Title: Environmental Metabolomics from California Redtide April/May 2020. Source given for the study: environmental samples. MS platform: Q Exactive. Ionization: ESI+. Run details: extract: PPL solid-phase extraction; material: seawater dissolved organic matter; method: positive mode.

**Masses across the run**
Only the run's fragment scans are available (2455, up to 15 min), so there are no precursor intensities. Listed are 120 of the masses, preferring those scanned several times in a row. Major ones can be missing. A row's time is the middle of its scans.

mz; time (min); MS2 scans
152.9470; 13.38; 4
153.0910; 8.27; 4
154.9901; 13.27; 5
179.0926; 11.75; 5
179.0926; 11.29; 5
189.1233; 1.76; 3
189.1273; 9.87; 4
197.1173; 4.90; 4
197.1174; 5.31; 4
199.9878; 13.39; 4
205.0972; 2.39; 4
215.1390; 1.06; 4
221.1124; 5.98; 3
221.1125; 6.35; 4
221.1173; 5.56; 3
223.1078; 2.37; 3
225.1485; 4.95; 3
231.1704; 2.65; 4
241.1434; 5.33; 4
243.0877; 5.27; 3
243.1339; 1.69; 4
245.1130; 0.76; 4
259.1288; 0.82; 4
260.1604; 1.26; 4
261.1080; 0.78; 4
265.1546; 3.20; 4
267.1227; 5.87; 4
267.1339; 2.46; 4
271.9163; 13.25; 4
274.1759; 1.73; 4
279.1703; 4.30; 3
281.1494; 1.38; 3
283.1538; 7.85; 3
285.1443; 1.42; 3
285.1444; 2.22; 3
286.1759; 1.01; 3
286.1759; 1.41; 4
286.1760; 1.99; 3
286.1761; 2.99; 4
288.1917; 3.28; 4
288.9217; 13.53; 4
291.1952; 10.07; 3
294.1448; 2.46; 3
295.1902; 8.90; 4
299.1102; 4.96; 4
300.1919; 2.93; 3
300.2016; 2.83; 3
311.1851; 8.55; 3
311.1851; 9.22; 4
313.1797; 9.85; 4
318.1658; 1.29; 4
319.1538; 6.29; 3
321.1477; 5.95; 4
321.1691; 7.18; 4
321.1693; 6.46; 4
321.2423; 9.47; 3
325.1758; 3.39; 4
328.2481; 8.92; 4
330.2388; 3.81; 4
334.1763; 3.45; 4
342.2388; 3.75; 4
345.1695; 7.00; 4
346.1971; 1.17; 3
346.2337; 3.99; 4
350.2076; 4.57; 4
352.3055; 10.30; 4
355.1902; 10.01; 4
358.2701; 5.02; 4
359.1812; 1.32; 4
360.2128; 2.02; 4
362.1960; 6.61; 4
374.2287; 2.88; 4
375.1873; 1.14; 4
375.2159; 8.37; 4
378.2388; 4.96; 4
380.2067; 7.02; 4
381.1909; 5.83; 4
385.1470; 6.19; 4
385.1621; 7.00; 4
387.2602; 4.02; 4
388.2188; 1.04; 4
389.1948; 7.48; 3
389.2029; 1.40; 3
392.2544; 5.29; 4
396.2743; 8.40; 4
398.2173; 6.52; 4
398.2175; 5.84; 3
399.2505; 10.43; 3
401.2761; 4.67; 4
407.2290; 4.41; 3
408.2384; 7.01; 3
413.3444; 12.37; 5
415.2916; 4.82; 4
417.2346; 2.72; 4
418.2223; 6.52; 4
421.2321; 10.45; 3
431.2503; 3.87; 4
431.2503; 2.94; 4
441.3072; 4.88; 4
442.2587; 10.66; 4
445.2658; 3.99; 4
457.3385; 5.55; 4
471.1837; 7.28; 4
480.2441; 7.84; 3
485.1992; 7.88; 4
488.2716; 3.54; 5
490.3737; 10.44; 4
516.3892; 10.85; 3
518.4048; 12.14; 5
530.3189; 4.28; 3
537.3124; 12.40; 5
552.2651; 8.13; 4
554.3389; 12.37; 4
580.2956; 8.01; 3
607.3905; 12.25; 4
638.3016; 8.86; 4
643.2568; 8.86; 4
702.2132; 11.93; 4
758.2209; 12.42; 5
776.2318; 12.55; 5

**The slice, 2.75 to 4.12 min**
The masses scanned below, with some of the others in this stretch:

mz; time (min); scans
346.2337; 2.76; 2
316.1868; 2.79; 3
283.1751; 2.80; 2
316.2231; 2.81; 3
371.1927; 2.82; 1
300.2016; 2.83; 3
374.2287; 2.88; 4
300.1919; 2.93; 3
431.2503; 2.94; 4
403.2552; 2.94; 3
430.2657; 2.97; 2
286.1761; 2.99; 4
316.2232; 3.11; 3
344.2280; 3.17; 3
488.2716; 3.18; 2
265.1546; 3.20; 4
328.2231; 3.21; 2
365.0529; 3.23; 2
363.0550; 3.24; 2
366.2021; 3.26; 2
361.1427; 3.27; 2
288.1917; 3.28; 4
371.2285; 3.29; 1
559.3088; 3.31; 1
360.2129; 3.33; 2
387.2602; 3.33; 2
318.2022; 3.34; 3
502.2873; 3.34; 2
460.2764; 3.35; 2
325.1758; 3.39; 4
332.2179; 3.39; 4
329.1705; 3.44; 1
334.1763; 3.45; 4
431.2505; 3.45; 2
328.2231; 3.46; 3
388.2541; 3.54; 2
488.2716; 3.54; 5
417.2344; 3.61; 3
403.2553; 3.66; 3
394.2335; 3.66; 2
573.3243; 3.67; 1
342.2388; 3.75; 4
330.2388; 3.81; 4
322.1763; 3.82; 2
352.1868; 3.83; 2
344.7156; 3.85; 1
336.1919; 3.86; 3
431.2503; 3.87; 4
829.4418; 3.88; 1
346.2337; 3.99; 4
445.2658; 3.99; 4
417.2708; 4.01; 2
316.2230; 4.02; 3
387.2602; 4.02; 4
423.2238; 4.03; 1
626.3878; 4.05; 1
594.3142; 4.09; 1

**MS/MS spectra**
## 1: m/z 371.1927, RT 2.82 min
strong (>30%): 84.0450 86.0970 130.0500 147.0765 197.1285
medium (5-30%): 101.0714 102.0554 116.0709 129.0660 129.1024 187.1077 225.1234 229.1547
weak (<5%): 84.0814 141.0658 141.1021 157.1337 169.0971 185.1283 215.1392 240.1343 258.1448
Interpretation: C16H27N4O6+; most likely C16H26N4O6 as [M+H]+. No structure assigned. Confidence 0.79. Class: Carboxylic acids and derivatives.
Ranked candidates for C16H26N4O6 [M+H]+:
- CC(C)CC(NC(=O)C1CCC(=O)N1)C(=O)NC(CCC(N)=O)C(=O)O (in silico), p=7%
- CCC(C)C(NC(=O)C1CCC(=O)N1)C(=O)NC(CCC(N)=O)C(=O)O (in silico), p=5%
- not listed, p=88%
Peak assignments:
- 84.0450 = C4H6NO+
- 86.0970 = C5H12N+
- 101.0714 = C4H9N2O+
- 102.0554 = C4H8NO2+
- 116.0709 = C5H10NO2+
- 129.0660 = C5H9N2O2+
- 129.1024 = C6H13N2O+
- 130.0500 = C5H8NO3+
- 141.0658 = C6H9N2O2+
- 141.1021 = C7H13N2O+
- 147.0765 = C5H11N2O3+
- 157.1337 = C8H17N2O+
- 169.0971 = C8H13N2O2+
- 187.1077 = C8H15N2O3+
- 197.1285 = C10H17N2O2+
- 225.1234 = C11H17N2O3+
- 229.1547 = C11H21N2O3+

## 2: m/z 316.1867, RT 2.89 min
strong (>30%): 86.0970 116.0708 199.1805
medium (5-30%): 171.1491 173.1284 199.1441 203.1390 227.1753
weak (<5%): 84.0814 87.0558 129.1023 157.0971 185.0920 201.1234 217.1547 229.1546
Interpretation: C14H26N3O5+; most likely C14H25N3O5 as [M+H]+. No structure assigned. Confidence 0.96. Class: Carboxylic acids and derivatives.
Ranked candidates for C14H25N3O5 [M+H]+:
- Ser-Ile-Pro, CCC(C)C(NC(=O)C(N)CO)C(=O)N1CCCC1C(=O)O, p=17%
- Ser-Leu-Pro, CC(C)CC(NC(=O)C(N)CO)C(=O)N1CCCC1C(=O)O, p=5%
- Ile-Ser-Pro, CCC(C)C(N)C(=O)NC(CO)C(=O)N1CCCC1C(=O)O, p=5%
- not listed, p=73%
Peak assignments:
- 86.0970 = C5H12N+
- 116.0708 = C5H10NO2+
- 171.1491 = C9H19N2O+
- 173.1284 = C8H17N2O2+
- 199.1441 = C10H19N2O2+
- 199.1805 = C11H23N2O+
- 203.1390 = C9H19N2O3+
- 227.1753 = C12H23N2O2+ (loss of C2H3NO3)

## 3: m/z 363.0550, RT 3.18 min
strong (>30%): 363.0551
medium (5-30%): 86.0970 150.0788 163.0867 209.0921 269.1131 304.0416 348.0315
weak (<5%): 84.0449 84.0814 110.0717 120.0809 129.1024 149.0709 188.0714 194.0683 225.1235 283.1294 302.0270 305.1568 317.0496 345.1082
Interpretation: Fragments with one fitting formula: 129.1024 C6H13N2O+, 120.0809 C8H10N+, 110.0717 C5H8N3+, 86.0970 C5H12N+, 84.0814 C5H10N+, 84.0449 C4H6NO+. Possible markers: 86.0970 (leucine or isoleucine immonium). No formula scored well. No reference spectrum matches.

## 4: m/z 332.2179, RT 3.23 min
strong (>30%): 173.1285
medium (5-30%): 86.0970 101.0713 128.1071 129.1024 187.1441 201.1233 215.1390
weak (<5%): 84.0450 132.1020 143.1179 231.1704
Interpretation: C15H30N3O5+; most likely C15H29N3O5 as [M+H]+. No structure assigned. Confidence 0.97.
Ranked candidates for C15H29N3O5 [M+H]+:
- Thr-Val-Leu, CC(C)CC(NC(=O)C(NC(=O)C(N)C(C)O)C(C)C)C(=O)O, p=20%
- Thr-Val-Ile, CCC(C)C(NC(=O)C(NC(=O)C(N)C(C)O)C(C)C)C(=O)O, p=14%
- not listed, p=66%
Peak assignments:
- 84.0450 = C4H6NO+
- 86.0970 = C5H12N+
- 101.0713 = C4H9N2O+
- 128.1071 = C7H14NO+
- 129.1024 = C6H13N2O+
- 173.1285 = C8H17N2O2+
- 187.1441 = C9H19N2O2+
- 201.1233 = C9H17N2O3+
- 215.1390 = C10H19N2O3+

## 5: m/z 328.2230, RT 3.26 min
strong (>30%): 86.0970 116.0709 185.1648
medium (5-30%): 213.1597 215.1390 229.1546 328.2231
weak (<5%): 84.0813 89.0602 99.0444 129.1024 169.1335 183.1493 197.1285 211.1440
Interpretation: C16H30N3O4+; most likely C16H29N3O4 as [M+H]+. No structure assigned. Confidence 0.98. Class: Carboxylic acids and derivatives.
Peak assignments:
- 86.0970 = C5H12N+
- 116.0709 = C5H10NO2+
- 183.1493 = C10H19N2O+
- 185.1648 = C10H21N2O+
- 213.1597 = C11H21N2O2+
- 215.1390 = C10H19N2O3+
- 229.1546 = C11H21N2O3+ (loss of C5H9NO)
- 328.2231 = precursor

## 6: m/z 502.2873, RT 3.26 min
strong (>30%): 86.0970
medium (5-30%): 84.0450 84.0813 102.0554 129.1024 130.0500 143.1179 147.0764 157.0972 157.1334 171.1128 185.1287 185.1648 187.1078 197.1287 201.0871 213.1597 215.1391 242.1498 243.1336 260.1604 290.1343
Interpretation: C22H40N5O8+; most likely C22H39N5O8 as [M+H]+. No structure assigned. Confidence 0.84.
Peak assignments:
- 84.0450 = C4H6NO+
- 84.0813 = C5H10N+
- 86.0970 = C5H12N+
- 102.0554 = C4H8NO2+
- 129.1024 = C6H13N2O+
- 130.0500 = C5H8NO3+
- 143.1179 = C7H15N2O+
- 147.0764 = C5H11N2O3+
- 157.0972 = C7H13N2O2+
- 157.1334 = C8H17N2O+
- 171.1128 = C8H15N2O2+
- 185.1287 = C9H17N2O2+
- 185.1648 = C10H21N2O+
- 187.1078 = C8H15N2O3+
- 197.1287 = C10H17N2O2+
- 201.0871 = C8H13N2O4+
- 213.1597 = C11H21N2O2+
- 215.1391 = C10H19N2O3+
- 242.1498 = C11H20N3O3+
- 243.1336 = C11H19N2O4+
- 260.1604 = C11H22N3O4+
- 290.1343 = C11H20N3O6+

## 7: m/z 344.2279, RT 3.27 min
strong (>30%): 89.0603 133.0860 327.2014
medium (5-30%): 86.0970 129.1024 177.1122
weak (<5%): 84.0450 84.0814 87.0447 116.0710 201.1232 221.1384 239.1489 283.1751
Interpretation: [M+NH4]+ of C14H30O8, probably heptaethylene glycol, OCCOCCOCCOCCOCCOCCOCCO. Confidence 0.85. Class: Organooxygen compounds.
Ranked candidates for C14H30O8 [M+NH4]+:
- heptaethylene glycol, OCCOCCOCCOCCOCCOCCOCCO, p=85%
- not listed, p=15%
Peak assignments:
- 89.0603 = C4H9O2+ (*CCOCCO)
- 133.0860 = C6H13O3+ (*CCOCCOCCO)
- 177.1122 = C8H17O4+ (*CCOCCOCCOCCO)
- 327.2014 = C14H31O8+ (loss of NH3)

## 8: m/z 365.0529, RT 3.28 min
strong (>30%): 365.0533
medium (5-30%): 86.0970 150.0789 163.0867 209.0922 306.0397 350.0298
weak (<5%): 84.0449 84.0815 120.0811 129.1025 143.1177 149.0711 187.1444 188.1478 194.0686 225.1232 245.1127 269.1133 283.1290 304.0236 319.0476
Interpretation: Fragments with one fitting formula: 143.1177 C7H15N2O+, 129.1025 C6H13N2O+, 120.0811 C8H10N+, 86.0970 C5H12N+, 84.0449 C4H6NO+. Possible markers: 86.0970 (leucine or isoleucine immonium). Formula candidates: C16H14ClN2O6+, score 0.27. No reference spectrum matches.

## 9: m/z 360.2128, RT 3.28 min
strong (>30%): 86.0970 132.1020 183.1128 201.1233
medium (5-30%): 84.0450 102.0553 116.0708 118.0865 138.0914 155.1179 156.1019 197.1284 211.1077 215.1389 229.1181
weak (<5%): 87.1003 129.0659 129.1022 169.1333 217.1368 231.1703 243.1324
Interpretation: Tentatively Glu-Val-Ile, CCC(C)C(NC(=O)C(NC(=O)C(N)CCC(=O)O)C(C)C)C(=O)O or a related isomer (C16H29N3O6, [M+H]+). Confidence 0.52.
Ranked candidates for C16H29N3O6 [M+H]+:
- Glu-Val-Ile, CCC(C)C(NC(=O)C(NC(=O)C(N)CCC(=O)O)C(C)C)C(=O)O, p=25%
- Glu-Val-Leu, CC(C)CC(NC(=O)C(NC(=O)C(N)CCC(=O)O)C(C)C)C(=O)O, p=13%
- not listed, p=62%
Peak assignments:
- 84.0450 = C4H6NO+
- 86.0970 = C5H12N+
- 102.0553 = C4H8NO2+
- 116.0708 = C5H10NO2+
- 118.0865 = C5H12NO2+
- 132.1020 = C6H14NO2+
- 138.0914 = C8H12NO+
- 155.1179 = C8H15N2O+
- 156.1019 = C8H14NO2+
- 169.1333 = C9H17N2O+
- 183.1128 = C9H15N2O2+
- 197.1284 = C10H17N2O2+
- 201.1233 = C9H17N2O3+
- 211.1077 = C10H15N2O3+
- 215.1389 = C10H19N2O3+
- 229.1181 = C10H17N2O4+
- 231.1703 = C11H23N2O3+

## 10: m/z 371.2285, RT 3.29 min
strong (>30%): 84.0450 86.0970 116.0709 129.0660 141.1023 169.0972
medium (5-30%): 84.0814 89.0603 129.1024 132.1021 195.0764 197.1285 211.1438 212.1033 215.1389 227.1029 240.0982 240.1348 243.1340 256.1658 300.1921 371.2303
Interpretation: C17H31N4O5+; most likely C17H30N4O5 as [M+H]+. No structure assigned. Confidence 0.78.
Peak assignments:
- 84.0450 = C4H6NO+
- 84.0814 = C5H10N+
- 86.0970 = C5H12N+
- 116.0709 = C5H10NO2+
- 129.0660 = C5H9N2O2+
- 129.1024 = C6H13N2O+
- 132.1021 = C6H14NO2+
- 141.1023 = C7H13N2O+
- 169.0972 = C8H13N2O2+
- 195.0764 = C9H11N2O3+
- 197.1285 = C10H17N2O2+
- 211.1438 = C11H19N2O2+
- 212.1033 = C9H14N3O3+
- 215.1389 = C10H19N2O3+
- 227.1029 = C10H15N2O4+
- 240.0982 = C10H14N3O4+
- 240.1348 = C11H18N3O3+
- 243.1340 = C11H19N2O4+
- 256.1658 = C12H22N3O3+
- 300.1921 = C14H26N3O4+ (loss of C3H5NO)
- 371.2303 = precursor

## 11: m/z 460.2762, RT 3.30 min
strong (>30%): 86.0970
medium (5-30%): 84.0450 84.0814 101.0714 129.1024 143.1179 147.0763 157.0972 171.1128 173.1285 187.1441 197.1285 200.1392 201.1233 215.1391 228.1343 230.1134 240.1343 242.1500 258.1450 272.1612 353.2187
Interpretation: C20H38N5O7+; most likely C20H37N5O7 as [M+H]+. No structure assigned. Confidence 0.86.
Peak assignments:
- 84.0450 = C4H6NO+
- 84.0814 = C5H10N+
- 86.0970 = C5H12N+
- 101.0714 = C4H9N2O+
- 129.1024 = C6H13N2O+
- 143.1179 = C7H15N2O+
- 147.0763 = C5H11N2O3+
- 157.0972 = C7H13N2O2+
- 171.1128 = C8H15N2O2+
- 173.1285 = C8H17N2O2+
- 187.1441 = C9H19N2O2+
- 197.1285 = C10H17N2O2+
- 200.1392 = C9H18N3O2+
- 201.1233 = C9H17N2O3+
- 215.1391 = C10H19N2O3+
- 228.1343 = C10H18N3O3+
- 230.1134 = C9H16N3O4+
- 240.1343 = C11H18N3O3+
- 242.1500 = C11H20N3O3+
- 258.1450 = C11H20N3O4+
- 272.1612 = C12H22N3O4+
- 353.2187 = C17H29N4O4+

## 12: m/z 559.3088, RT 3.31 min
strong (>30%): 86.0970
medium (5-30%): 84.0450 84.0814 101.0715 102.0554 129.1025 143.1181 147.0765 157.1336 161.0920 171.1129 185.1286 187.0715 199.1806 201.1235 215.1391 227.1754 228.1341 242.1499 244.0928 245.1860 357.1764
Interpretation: Best ion formula, uncertain: C24H43N6O9+. This ion alone may not settle the call. Confidence 0.81.
Peak assignments:
- 84.0450 = C4H6NO+
- 84.0814 = C5H10N+
- 86.0970 = C5H12N+
- 101.0715 = C4H9N2O+
- 102.0554 = C4H8NO2+
- 129.1025 = C6H13N2O+
- 143.1181 = C7H15N2O+
- 147.0765 = C5H11N2O3+
- 157.1336 = C8H17N2O+
- 161.0920 = C6H13N2O3+
- 171.1129 = C8H15N2O2+
- 185.1286 = C9H17N2O2+
- 187.0715 = C7H11N2O4+
- 199.1806 = C11H23N2O+
- 201.1235 = C9H17N2O3+
- 215.1391 = C10H19N2O3+
- 227.1754 = C12H23N2O2+
- 228.1341 = C10H18N3O3+
- 242.1499 = C11H20N3O3+
- 244.0928 = C9H14N3O5+
- 245.1860 = C12H25N2O3+
- 357.1764 = C15H25N4O6+

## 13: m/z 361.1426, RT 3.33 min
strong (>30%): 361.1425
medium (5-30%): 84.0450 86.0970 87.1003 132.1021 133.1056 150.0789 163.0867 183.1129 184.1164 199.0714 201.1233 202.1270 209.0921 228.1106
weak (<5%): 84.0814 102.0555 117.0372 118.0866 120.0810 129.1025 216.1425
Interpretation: Fragments with one fitting formula: 132.1021 C6H14NO2+, 129.1025 C6H13N2O+, 120.0810 C8H10N+, 118.0866 C5H12NO2+, 102.0555 C4H8NO2+, 86.0970 C5H12N+, 84.0814 C5H10N+, 84.0450 C4H6NO+. Possible markers: 120.0810 (phenylalanine immonium), 86.0970 (leucine or isoleucine immonium), 84.0814 (lysine or pipecolate immonium). Formula candidates: C15H25N2O6S+, score 0.33. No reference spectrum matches.

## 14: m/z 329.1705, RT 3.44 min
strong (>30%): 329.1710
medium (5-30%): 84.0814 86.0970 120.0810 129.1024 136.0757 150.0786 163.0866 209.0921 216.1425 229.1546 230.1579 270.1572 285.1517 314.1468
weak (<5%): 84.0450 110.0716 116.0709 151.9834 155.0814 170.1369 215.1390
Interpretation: Best ion formula, uncertain: C15H25N2O6+. This ion alone may not settle the call. Confidence 0.63.
Peak assignments:
- 84.0450 = C4H6NO+
- 84.0814 = C5H10N+
- 86.0970 = C5H12N+
- 116.0709 = C5H10NO2+
- 120.0810 = C8H10N+
- 129.1024 = C6H13N2O+
- 136.0757 = C8H10NO+
- 150.0786 = C8H10N2O+•
- 155.0814 = C7H11N2O2+
- 163.0866 = C9H11N2O+
- 209.0921 = C10H13N2O3+
- 215.1390 = C10H19N2O3+
- 229.1546 = C11H21N2O3+
- 270.1572 = C13H22N2O4+•
- 314.1468 = C14H22N2O6+•
- 329.1710 = precursor

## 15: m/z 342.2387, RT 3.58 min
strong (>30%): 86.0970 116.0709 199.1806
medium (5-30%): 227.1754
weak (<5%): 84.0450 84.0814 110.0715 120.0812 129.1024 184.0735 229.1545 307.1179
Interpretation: Tentatively Ile-Ile-Pro, CCC(C)C(N)C(=O)NC(C(=O)N1CCCC1C(=O)O)C(C)CC or a related isomer (C17H31N3O4, [M+H]+). Confidence 0.52. Class: Carboxylic acids and derivatives.
Ranked candidates for C17H31N3O4 [M+H]+:
- Ile-Ile-Pro, CCC(C)C(N)C(=O)NC(C(=O)N1CCCC1C(=O)O)C(C)CC, p=25%
- Ile-Leu-Pro, CCC(C)C(N)C(=O)NC(CC(C)C)C(=O)N1CCCC1C(=O)O, p=8%
- Leu-Ile-Pro, CCC(C)C(NC(=O)C(N)CC(C)C)C(=O)N1CCCC1C(=O)O, p=5%
- Leu-Leu-Pro, CC(C)CC(N)C(=O)NC(CC(C)C)C(=O)N1CCCC1C(=O)O, p=5%
- not listed, p=57%
Peak assignments:
- 84.0814 = C5H10N+
- 86.0970 = C5H12N+
- 116.0709 = C5H10NO2+
- 129.1024 = C6H13N2O+
- 199.1806 = C11H23N2O+
- 227.1754 = C12H23N2O2+

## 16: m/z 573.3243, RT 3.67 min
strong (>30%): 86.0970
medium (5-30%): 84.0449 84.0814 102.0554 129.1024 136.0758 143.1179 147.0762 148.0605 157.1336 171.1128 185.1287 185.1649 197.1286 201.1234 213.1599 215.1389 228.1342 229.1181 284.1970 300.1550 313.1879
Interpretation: C25H45N6O9+; most likely C25H44N6O9 as [M+H]+. No structure assigned. Confidence 0.81.
Peak assignments:
- 84.0449 = C4H6NO+
- 84.0814 = C5H10N+
- 86.0970 = C5H12N+
- 102.0554 = C4H8NO2+
- 129.1024 = C6H13N2O+
- 136.0758 = C8H10NO+
- 143.1179 = C7H15N2O+
- 147.0762 = C5H11N2O3+
- 148.0605 = C5H10NO4+
- 157.1336 = C8H17N2O+
- 171.1128 = C8H15N2O2+
- 185.1287 = C9H17N2O2+
- 185.1649 = C10H21N2O+
- 197.1286 = C10H17N2O2+
- 201.1234 = C9H17N2O3+
- 213.1599 = C11H21N2O2+
- 215.1389 = C10H19N2O3+
- 228.1342 = C10H18N3O3+
- 229.1181 = C10H17N2O4+
- 284.1970 = C14H26N3O3+
- 300.1550 = C13H22N3O5+
- 313.1879 = C14H25N4O4+

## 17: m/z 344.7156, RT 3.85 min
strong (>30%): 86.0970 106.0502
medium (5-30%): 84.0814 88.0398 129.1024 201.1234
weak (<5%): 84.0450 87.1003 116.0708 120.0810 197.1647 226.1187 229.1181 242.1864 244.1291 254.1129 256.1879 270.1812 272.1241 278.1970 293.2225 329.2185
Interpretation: Fragments with one fitting formula: 129.1024 C6H13N2O+, 106.0502 C3H8NO3+, 88.0398 C3H6NO2+, 86.0970 C5H12N+, 84.0814 C5H10N+. Possible markers: 86.0970 (leucine or isoleucine immonium), 84.0814 (lysine or pipecolate immonium). No formula scored well. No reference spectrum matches.

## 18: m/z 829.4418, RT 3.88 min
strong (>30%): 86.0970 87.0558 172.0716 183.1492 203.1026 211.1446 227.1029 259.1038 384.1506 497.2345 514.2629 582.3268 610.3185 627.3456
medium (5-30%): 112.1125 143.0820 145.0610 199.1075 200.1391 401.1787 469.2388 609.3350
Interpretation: Fragments with one fitting formula: 172.0716 C6H10N3O3+, 145.0610 C5H9N2O3+, 143.0820 C6H11N2O2+, 112.1125 C7H14N+, 87.0558 C3H7N2O+, 86.0970 C5H12N+. Possible markers: 86.0970 (leucine or isoleucine immonium). No formula scored well. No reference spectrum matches.

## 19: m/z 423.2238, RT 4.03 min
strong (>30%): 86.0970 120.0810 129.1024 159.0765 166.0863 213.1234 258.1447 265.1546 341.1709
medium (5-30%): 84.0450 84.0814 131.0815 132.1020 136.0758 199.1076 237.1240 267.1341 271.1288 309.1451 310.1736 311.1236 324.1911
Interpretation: C20H31N4O6+; most likely C20H30N4O6 as [M+H]+. No structure assigned. Confidence 0.79.
Peak assignments:
- 84.0450 = C4H6NO+
- 84.0814 = C5H10N+
- 86.0970 = C5H12N+
- 120.0810 = C8H10N+
- 129.1024 = C6H13N2O+
- 131.0815 = C5H11N2O2+
- 132.1020 = C6H14NO2+
- 136.0758 = C8H10NO+
- 159.0765 = C6H11N2O3+
- 166.0863 = C9H12NO2+
- 199.1076 = C9H15N2O3+
- 213.1234 = C10H17N2O3+
- 237.1240 = C12H17N2O3+
- 258.1447 = C11H20N3O4+
- 265.1546 = C14H21N2O3+
- 267.1341 = C13H19N2O4+
- 271.1288 = C12H19N2O5+
- 309.1451 = C15H21N2O5+
- 311.1236 = C14H19N2O6+
- 341.1709 = C16H25N2O6+ (loss of C4H6N2)

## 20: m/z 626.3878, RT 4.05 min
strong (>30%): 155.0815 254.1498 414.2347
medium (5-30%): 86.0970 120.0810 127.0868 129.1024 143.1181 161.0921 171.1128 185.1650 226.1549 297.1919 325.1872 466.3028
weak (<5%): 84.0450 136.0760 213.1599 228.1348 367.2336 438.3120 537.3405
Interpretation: Best ion formula, uncertain: C29H52N7O8+. Confidence 0.65.
Peak assignments:
- 86.0970 = C5H12N+
- 120.0810 = C8H10N+
- 127.0868 = C6H11N2O+
- 129.1024 = C6H13N2O+
- 136.0760 = C8H10NO+
- 143.1181 = C7H15N2O+
- 155.0815 = C7H11N2O2+
- 161.0921 = C6H13N2O3+
- 171.1128 = C8H15N2O2+
- 185.1650 = C10H21N2O+
- 226.1549 = C11H20N3O2+
- 254.1498 = C12H20N3O3+
- 325.1872 = C15H25N4O4+
- 414.2347 = C18H32N5O6+
- 466.3028 = C23H40N5O5+

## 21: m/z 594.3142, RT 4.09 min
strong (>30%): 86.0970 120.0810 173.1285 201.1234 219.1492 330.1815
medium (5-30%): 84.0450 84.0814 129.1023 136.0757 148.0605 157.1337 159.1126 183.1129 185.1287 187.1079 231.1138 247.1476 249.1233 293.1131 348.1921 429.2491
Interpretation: Fragments with one fitting formula: 173.1285 C8H17N2O2+, 159.1126 C7H15N2O2+, 157.1337 C8H17N2O+, 148.0605 C5H10NO4+, 136.0757 C8H10NO+, 129.1023 C6H13N2O+, 120.0810 C8H10N+, 86.0970 C5H12N+. Possible markers: 136.0757 (tyrosine immonium), 120.0810 (phenylalanine immonium), 86.0970 (leucine or isoleucine immonium). Formula candidates: C28H44N5O9+, score 0.30. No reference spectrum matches.

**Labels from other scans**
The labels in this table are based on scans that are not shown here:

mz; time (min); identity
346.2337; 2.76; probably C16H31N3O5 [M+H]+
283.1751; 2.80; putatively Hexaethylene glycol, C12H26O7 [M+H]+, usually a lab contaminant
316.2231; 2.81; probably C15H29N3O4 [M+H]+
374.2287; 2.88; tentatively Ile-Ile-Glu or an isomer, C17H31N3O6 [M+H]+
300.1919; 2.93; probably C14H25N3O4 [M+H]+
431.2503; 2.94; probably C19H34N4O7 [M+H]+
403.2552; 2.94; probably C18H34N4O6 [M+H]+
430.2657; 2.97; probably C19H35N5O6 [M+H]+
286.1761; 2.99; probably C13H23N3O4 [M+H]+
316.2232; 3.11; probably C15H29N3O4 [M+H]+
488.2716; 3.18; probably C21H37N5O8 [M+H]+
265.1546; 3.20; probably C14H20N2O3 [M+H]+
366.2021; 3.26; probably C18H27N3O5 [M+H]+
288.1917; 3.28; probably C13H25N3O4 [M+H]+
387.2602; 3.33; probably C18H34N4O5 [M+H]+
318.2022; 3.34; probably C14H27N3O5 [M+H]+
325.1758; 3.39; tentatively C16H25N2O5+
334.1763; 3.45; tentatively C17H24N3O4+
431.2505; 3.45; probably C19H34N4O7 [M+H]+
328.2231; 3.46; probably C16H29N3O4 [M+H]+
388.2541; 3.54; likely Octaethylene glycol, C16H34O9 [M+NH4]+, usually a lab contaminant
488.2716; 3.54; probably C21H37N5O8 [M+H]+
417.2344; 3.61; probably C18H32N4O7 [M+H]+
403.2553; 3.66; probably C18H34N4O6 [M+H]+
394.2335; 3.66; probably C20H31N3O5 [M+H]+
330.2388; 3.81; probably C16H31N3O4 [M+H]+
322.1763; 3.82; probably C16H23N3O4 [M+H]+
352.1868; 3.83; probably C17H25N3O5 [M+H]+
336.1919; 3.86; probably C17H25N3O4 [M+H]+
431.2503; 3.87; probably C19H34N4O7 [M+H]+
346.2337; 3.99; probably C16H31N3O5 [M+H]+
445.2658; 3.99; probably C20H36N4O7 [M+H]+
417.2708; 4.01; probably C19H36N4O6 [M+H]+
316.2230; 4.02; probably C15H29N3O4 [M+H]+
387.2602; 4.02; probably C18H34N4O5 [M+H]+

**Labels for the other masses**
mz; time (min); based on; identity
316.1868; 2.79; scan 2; probably C14H25N3O5 [M+H]+
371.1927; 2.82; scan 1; probably C16H26N4O6 [M+H]+
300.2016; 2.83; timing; probably [M+NH4]+ of the molecule that gives 283.1751 (putatively Hexaethylene glycol), usually a lab contaminant
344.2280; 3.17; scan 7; likely heptaethylene glycol, C14H30O8 [M+NH4]+, usually a lab contaminant
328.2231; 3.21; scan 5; probably C16H29N3O4 [M+H]+
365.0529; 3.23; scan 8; unlabelled
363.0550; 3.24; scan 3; unlabelled
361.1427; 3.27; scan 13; unlabelled
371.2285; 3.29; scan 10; probably C17H30N4O5 [M+H]+
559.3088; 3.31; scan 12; tentatively C24H43N6O9+
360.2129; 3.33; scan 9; tentatively Glu-Val-Ile or an isomer, C16H29N3O6 [M+H]+
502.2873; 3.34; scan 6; probably C22H39N5O8 [M+H]+
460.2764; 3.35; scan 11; probably C20H37N5O7 [M+H]+
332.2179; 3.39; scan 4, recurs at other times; probably C15H29N3O5 [M+H]+ (perhaps background, or a peak's tail)
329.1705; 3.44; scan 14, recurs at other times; tentatively C15H25N2O6+ (perhaps background, or a peak's tail)
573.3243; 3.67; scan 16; probably C25H44N6O9 [M+H]+
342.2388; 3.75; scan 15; tentatively Ile-Ile-Pro or an isomer, C17H31N3O4 [M+H]+
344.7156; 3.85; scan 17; unlabelled
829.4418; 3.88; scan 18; unlabelled
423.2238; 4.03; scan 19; probably C20H30N4O6 [M+H]+
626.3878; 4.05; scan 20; tentatively C29H52N7O8+
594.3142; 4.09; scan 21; unlabelled

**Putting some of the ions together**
- At 2.80 min, 2 masses probably come from one molecule, putatively Hexaethylene glycol (C12H26O7), usually a lab contaminant: 283.1751 [M+H]+ and 300.2016 [M+NH4]+.